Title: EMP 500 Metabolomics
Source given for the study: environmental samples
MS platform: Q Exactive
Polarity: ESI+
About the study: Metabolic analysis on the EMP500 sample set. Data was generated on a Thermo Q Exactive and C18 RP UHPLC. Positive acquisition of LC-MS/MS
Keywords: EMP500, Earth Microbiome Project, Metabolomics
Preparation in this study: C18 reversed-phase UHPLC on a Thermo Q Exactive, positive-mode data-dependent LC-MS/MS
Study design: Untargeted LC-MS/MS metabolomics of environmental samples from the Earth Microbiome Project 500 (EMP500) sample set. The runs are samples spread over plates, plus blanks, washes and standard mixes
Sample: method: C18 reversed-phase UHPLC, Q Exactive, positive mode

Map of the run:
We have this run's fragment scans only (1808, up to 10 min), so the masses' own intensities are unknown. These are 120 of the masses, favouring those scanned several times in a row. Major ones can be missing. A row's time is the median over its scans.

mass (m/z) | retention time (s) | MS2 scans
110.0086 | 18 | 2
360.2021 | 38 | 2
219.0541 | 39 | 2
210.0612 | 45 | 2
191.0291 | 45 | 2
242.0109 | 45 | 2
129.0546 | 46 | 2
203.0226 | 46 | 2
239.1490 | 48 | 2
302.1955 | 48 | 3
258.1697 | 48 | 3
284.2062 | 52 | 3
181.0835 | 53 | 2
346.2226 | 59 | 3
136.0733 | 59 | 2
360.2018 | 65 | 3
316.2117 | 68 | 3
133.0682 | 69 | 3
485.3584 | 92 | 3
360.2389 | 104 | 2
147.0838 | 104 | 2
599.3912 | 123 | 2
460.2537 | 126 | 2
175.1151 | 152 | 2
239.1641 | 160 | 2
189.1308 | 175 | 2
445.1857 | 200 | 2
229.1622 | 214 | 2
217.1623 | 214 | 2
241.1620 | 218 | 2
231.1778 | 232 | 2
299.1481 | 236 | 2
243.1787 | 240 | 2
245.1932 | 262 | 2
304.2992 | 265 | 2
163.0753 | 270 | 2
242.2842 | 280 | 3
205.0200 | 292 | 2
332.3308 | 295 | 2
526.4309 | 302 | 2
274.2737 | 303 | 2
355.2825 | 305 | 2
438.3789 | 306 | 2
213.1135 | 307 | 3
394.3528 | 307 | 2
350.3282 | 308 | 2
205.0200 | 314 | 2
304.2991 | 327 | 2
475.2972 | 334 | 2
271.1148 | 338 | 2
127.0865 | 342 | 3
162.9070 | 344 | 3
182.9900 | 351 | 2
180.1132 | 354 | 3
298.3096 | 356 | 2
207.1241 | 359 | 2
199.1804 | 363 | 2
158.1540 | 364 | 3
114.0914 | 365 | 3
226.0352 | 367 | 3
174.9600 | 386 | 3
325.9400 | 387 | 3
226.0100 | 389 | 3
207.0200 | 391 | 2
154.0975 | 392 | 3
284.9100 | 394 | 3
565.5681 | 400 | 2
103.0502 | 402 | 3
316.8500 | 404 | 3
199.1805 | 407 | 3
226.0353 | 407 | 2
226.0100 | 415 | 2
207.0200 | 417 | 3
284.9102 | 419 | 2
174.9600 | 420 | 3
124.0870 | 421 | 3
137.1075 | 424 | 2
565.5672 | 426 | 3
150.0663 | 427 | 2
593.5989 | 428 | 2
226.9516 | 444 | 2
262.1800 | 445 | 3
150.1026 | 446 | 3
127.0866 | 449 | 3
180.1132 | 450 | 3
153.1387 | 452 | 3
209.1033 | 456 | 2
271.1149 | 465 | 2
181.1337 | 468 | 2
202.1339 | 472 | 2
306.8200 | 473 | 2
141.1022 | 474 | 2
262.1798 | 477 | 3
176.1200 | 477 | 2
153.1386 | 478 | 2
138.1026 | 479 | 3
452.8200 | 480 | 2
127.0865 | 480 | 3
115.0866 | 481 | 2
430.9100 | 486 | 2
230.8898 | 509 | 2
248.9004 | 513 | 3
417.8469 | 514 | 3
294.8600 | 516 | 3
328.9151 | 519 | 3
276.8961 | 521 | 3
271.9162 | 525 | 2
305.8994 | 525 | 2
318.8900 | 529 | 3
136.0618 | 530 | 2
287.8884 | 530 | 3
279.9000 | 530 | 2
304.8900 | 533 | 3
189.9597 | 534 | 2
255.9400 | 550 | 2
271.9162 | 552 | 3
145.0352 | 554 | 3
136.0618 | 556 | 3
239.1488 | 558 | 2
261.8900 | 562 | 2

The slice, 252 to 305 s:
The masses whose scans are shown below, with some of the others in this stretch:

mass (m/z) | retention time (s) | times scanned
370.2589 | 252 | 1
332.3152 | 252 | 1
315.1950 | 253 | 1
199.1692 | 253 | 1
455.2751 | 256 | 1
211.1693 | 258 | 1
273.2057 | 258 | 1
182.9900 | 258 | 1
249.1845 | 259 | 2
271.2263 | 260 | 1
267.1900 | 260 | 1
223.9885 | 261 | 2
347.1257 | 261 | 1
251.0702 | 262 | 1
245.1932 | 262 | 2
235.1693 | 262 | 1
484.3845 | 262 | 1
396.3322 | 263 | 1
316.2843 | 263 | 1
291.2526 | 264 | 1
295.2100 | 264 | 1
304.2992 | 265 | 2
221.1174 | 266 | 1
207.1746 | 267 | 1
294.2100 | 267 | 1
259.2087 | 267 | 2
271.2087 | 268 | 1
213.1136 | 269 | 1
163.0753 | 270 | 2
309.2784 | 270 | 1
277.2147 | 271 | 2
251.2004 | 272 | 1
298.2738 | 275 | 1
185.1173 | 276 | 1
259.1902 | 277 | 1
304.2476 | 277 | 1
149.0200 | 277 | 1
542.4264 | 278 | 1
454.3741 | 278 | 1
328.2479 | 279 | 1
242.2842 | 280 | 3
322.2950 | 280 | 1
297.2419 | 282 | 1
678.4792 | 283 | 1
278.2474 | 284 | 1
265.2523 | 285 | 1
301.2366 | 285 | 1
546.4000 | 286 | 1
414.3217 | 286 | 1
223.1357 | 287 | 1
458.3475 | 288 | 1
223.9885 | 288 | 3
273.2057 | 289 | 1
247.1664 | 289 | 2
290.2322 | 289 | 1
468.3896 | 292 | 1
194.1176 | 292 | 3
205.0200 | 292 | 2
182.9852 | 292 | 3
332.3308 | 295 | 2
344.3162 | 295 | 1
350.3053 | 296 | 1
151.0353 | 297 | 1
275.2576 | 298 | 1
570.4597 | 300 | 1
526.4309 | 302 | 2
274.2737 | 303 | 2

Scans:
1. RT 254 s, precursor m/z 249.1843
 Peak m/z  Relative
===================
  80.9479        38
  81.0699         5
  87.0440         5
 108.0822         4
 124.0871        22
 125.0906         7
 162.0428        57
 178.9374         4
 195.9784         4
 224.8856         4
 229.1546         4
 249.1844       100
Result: The ion is C16H25O2+. This scan alone may not settle the call.

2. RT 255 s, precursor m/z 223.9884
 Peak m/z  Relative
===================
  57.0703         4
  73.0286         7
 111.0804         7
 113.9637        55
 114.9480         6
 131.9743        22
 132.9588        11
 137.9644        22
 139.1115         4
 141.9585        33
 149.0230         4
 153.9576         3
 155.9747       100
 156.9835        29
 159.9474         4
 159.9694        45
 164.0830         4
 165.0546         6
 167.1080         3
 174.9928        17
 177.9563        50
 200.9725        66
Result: Likely inorganic or metal-containing ion. Estimated probability 0.80.

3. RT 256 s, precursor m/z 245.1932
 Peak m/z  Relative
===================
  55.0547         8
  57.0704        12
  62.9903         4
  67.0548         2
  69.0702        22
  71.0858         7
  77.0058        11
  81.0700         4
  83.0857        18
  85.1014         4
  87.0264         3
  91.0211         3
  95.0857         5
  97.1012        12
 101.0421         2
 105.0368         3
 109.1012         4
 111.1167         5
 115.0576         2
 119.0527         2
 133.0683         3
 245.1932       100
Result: Likely formula C14H28OS ([M+H]+, ion C14H29OS+). Estimated probability 0.80.

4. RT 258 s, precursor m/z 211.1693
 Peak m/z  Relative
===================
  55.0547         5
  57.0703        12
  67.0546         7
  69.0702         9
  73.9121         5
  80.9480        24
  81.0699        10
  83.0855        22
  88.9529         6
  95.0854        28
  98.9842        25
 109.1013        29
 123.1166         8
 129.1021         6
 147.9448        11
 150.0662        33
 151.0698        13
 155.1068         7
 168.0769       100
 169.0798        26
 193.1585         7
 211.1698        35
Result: Ion formula probably C13H23O2+. Some main peaks are unassigned, so the spectrum may be mixed.

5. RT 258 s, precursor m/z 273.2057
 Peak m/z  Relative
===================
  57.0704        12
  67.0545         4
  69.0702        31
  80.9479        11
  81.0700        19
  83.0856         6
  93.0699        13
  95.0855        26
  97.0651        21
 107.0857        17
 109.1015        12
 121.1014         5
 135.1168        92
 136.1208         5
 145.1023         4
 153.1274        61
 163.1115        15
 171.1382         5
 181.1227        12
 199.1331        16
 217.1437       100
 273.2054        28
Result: Fragment formulas: 217.1437 C11H21O4+, 153.1274 C10H17O+, 135.1168 C10H15+, 97.0651 C6H9O+, 95.0855 C7H11+, 69.0702 C5H9+. Likely formula C15H28O4 ([M+H]+, ion C15H29O4+). Estimated probability 1.00. Class: Fatty Acyls.

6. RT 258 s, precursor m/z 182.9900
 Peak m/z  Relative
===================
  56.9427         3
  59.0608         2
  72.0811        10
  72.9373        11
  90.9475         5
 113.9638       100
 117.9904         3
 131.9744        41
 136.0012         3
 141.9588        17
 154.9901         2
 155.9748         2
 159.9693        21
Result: Likely inorganic or metal-containing ion. Estimated probability 0.80.

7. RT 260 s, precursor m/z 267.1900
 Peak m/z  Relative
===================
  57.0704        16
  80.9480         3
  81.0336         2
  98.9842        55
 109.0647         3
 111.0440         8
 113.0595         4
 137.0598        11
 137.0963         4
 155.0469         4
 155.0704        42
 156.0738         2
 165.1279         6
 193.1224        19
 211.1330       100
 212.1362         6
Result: By mass alone: 57.0704 C4H9+.

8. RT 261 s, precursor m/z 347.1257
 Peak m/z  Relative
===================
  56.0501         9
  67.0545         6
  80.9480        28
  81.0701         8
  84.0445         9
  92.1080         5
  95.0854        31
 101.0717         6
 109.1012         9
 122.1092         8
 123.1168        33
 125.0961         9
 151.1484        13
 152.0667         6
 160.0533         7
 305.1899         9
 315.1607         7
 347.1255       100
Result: Likely formula C20H20O4 ([M+Na]+, ion C20H20NaO4+). This ion alone may not settle the call. Estimated probability 0.81.

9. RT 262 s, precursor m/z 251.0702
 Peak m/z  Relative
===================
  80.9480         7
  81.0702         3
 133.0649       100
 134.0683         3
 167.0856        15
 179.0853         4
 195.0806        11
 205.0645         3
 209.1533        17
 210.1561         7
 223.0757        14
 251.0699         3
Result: Mass differences fit CO to 223.0757. Fragment formulas: 223.0757 C15H11O2+, 195.0806 C14H11O+, 167.0856 C13H11+. The ion is C16H11O3+.

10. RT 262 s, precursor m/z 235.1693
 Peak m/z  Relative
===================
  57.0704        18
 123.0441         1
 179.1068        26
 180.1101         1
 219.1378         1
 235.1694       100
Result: Mass differences fit C4H8 to 179.1068. Likely 3,5-Ditert-butyl-4-hydroxybenzaldehyde, CC(C)(C)c1cc(C=O)cc(C(C)(C)C)c1O (C15H22O2, [M+H]+). Estimated probability 0.88.
Ranked candidates for C15H22O2 [M+H]+:
3,5-Ditert-butyl-4-hydroxybenzaldehyde, CC(C)(C)c1cc(C=O)cc(C(C)(C)C)c1O: 0.88
3,5-Di-tert-butylsalicylaldehyde, CC(C)(C)c1cc(C=O)c(O)c(C(C)(C)C)c1: 0.06
none of these: 0.06

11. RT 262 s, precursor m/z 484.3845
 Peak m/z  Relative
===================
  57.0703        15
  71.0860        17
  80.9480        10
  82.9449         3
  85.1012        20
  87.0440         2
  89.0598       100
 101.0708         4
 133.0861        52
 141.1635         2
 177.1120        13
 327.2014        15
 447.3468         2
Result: [M+NH4]+ of C24H50O8; a weak lead is CCCCCCCCCCOCCOCCOCCOCCOCCOCCOCCO or something close to it. Estimated probability 0.66.

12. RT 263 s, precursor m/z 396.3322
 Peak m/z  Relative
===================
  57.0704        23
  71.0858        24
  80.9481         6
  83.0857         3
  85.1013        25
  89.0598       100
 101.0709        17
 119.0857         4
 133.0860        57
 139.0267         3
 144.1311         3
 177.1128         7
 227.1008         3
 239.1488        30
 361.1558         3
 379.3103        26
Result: [M+NH4]+ of C20H42O6; a weak lead is 2-[2-[2-[2-(2-decoxyethoxy)ethoxy]ethoxy]ethoxy]ethanol, CCCCCCCCCCOCCOCCOCCOCCOCCO or something close to it. Estimated probability 0.51.

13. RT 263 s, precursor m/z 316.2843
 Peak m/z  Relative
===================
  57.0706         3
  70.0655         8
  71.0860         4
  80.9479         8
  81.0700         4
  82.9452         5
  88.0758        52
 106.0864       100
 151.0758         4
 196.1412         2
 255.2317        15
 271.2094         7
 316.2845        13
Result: Fragment formulas: 255.2317 C16H31O2+, 106.0864 C4H12NO2+, 88.0758 C4H10NO+, 70.0655 C4H8N+. [M+H]+ of C18H37NO3; probably N,N-bis(2-hydroxyethyl)tetradecanamide, CCCCCCCCCCCCCC(=O)N(CCO)CCO or a near isomer. Estimated probability 0.72.

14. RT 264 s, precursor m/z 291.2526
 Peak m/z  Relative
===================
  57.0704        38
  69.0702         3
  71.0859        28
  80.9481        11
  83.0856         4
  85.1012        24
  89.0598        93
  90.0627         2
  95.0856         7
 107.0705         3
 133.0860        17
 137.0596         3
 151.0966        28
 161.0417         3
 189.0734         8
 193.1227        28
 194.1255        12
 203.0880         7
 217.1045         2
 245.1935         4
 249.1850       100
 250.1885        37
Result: The ion is C16H35O4+. Estimated probability 1.00.

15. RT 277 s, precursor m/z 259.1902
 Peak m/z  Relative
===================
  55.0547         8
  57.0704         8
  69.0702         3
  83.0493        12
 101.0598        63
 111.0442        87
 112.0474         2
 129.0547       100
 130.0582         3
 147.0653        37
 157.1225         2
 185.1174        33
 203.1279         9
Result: Assigned ions: 129.0547 C6H9O3+, 111.0442 C6H7O2+. [M+H]+ of dibutyladipate (C14H26O4); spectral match. CCCCOC(=O)CCCCC(=O)OCCCC

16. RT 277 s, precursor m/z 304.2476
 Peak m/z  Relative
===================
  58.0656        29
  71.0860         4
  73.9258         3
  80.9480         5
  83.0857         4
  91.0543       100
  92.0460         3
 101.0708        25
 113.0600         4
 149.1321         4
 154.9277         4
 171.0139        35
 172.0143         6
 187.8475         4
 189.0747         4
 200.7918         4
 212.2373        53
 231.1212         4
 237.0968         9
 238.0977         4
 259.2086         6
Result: By mass alone: 101.0708 C4H9N2O+, 91.0543 C7H7+, 58.0656 C3H8N+.

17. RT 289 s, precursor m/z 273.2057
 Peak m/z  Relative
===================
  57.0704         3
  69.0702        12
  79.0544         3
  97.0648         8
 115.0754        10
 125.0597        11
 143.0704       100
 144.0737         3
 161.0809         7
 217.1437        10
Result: Likely formula C15H28O4 ([M+H]+, ion C15H29O4+). Estimated probability 0.99.
Ranked candidates for C15H28O4 [M+H]+:
dibutyl heptanedioate, CCCCOC(=O)CCCCCC(=O)OCCCC: 0.21
none of these: 0.79

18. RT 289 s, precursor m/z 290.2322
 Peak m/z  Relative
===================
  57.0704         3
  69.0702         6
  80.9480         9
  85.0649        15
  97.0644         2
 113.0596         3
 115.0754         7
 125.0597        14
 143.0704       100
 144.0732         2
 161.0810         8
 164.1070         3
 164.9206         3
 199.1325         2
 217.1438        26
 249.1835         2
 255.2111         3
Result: Appears at about the same time as scan 17, and the two masses fit one molecule, C15H28O4, as [M+H]+ there and [M+NH4]+ here. That would make the ion C15H32NO4+.

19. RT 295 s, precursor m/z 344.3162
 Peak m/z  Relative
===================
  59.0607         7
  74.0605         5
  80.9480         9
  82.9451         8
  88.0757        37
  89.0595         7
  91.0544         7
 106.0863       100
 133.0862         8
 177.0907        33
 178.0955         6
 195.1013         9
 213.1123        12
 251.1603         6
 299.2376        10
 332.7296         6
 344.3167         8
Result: Fragments: 106.0863 C4H12NO2+, 91.0544 C7H7+, 88.0757 C4H10NO+, 74.0605 C3H8NO+. The ion is C20H42NO3+. Estimated probability 0.97.
Ranked candidates for C20H41NO3 [M+H]+:
N,N-bis(2-hydroxyethyl)hexadecanamide, CCCCCCCCCCCCCCCC(=O)N(CCO)CCO: 0.16
N-[2-(2-hydroxyethoxy)ethyl]hexadecanamide, CCCCCCCCCCCCCCCC(=O)NCCOCCO: 0.10
none of these: 0.74

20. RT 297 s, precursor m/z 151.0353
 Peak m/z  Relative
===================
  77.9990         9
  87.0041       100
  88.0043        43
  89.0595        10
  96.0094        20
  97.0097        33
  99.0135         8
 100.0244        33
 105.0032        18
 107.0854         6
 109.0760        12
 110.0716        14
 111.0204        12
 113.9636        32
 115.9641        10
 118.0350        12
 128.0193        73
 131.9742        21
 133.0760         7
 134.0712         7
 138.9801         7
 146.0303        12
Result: Probably not a sample metabolite as such: magnesium adduct ion, MgC5H7N2O2+. Estimated probability 0.64.

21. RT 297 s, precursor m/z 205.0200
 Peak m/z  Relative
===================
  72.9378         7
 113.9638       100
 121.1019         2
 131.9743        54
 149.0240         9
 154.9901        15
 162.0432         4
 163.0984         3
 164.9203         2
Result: Likely inorganic or metal-containing ion. Estimated probability 0.80.

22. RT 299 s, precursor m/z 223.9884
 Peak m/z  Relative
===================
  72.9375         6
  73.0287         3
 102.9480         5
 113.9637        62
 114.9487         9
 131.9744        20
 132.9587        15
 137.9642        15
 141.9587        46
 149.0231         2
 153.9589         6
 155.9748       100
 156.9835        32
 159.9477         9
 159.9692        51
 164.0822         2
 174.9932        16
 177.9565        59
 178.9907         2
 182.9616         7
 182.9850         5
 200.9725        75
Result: Likely inorganic or metal-containing ion. Estimated probability 0.80.

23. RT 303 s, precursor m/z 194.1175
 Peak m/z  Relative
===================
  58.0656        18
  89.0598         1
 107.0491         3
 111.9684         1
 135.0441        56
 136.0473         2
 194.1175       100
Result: Mass differences fit C3H9N to 135.0441. Fragment formulas: 135.0441 C8H7O2+, 107.0491 C7H7O+, 58.0656 C3H8N+. Likely formula C11H16NO2 ([M]+, ion C11H16NO2+). Estimated probability 0.88.
Ranked candidates for C11H16NO2 [M]+:
(4-carboxyphenyl)methyl-trimethylazanium, C[N+](C)(C)Cc1ccc(C(=O)O)cc1: 0.57
(3-carboxyphenyl)methyl-trimethylazanium, C[N+](C)(C)Cc1cccc(C(=O)O)c1: 0.06
none of these: 0.37

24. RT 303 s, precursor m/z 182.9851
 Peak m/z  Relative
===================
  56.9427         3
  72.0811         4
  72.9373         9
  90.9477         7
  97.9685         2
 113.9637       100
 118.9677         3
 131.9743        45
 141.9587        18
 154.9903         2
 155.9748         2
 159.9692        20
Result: Likely inorganic or metal-containing ion. Estimated probability 0.80.

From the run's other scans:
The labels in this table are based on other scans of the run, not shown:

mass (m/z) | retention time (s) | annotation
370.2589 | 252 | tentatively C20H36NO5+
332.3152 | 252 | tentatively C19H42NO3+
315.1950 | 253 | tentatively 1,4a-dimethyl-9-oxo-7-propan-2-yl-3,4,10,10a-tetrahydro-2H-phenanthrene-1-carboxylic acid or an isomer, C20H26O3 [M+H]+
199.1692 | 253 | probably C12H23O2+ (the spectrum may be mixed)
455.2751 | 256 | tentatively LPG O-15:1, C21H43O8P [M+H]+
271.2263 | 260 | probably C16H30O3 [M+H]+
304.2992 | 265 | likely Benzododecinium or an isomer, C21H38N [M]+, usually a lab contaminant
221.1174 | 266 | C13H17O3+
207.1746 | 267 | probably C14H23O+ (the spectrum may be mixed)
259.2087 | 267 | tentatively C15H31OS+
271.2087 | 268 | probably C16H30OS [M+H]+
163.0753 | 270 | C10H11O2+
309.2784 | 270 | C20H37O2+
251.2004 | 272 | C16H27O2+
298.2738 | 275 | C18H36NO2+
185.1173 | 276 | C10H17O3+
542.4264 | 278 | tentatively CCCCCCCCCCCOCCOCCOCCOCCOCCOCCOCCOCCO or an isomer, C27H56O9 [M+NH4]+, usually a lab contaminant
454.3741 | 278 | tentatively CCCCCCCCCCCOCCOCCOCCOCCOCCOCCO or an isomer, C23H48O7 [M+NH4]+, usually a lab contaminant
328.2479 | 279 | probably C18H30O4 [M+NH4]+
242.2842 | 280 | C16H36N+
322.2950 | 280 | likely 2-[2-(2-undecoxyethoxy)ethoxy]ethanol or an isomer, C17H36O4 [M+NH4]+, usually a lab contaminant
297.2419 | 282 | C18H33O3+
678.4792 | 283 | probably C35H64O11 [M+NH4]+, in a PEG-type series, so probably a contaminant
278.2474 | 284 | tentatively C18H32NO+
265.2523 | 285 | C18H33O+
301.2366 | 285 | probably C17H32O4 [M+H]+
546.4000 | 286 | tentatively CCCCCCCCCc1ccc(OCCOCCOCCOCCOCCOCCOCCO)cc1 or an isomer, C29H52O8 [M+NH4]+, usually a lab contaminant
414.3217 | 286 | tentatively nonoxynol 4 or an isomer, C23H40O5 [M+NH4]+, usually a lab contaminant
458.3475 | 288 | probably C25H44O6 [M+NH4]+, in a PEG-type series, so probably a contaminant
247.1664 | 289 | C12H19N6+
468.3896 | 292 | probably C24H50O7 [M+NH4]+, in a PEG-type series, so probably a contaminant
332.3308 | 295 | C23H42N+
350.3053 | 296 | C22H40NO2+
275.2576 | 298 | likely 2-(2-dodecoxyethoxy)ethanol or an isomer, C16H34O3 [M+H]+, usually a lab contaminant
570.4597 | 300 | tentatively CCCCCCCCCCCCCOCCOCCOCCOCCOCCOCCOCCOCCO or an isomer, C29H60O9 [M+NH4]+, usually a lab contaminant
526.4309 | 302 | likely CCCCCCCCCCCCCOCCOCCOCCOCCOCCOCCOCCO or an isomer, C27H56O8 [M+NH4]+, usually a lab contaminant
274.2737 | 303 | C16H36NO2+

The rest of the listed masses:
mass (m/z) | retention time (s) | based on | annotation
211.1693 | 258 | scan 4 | tentatively C13H23O2+ (the spectrum may be mixed)
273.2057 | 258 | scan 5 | probably C15H28O4 [M+H]+
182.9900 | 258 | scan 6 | probably an inorganic or metal-containing ion
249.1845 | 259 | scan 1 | probably C16H25O2+
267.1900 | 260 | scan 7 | not assigned
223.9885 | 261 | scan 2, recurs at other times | probably an inorganic or metal-containing ion (perhaps background, or a peak's tail)
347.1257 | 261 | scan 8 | probably C20H20O4 [M+Na]+
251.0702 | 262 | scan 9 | probably C16H11O3+
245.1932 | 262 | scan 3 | probably C14H28OS [M+H]+
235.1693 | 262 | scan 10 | likely 3,5-Ditert-butyl-4-hydroxybenzaldehyde, C15H22O2 [M+H]+, usually a lab contaminant
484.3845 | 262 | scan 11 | tentatively CCCCCCCCCCOCCOCCOCCOCCOCCOCCOCCO or an isomer, C24H50O8 [M+NH4]+, usually a lab contaminant
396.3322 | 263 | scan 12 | tentatively 2-[2-[2-[2-(2-decoxyethoxy)ethoxy]ethoxy]ethoxy]ethanol or an isomer, C20H42O6 [M+NH4]+, usually a lab contaminant
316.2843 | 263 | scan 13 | likely N,N-bis(2-hydroxyethyl)tetradecanamide or an isomer, C18H37NO3 [M+H]+, usually a lab contaminant
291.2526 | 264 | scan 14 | C16H35O4+
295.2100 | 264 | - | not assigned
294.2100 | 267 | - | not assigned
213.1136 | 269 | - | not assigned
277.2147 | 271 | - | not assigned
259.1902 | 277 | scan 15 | putatively dibutyladipate, C14H26O4 [M+H]+, usually a lab contaminant
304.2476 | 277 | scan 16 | not assigned
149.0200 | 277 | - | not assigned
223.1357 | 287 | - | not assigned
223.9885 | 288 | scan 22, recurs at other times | probably an inorganic or metal-containing ion (perhaps background, or a peak's tail)
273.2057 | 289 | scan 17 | probably C15H28O4 [M+H]+
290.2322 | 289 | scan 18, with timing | probably [M+NH4]+ of the molecule that gives 273.2057 (C15H28O4)
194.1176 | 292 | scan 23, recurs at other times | probably C11H16NO2 [M]+ (perhaps background, or a peak's tail)
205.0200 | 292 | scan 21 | probably an inorganic or metal-containing ion
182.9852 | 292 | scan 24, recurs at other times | probably an inorganic or metal-containing ion (perhaps background, or a peak's tail)
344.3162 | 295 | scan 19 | C20H42NO3+
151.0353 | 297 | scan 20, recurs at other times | probably a magnesium adduct ion (perhaps background, or a peak's tail)

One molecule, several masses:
- At 289 s, 2 masses probably come from one molecule, C15H28O4: 273.2057 [M+H]+ and 290.2322 [M+NH4]+.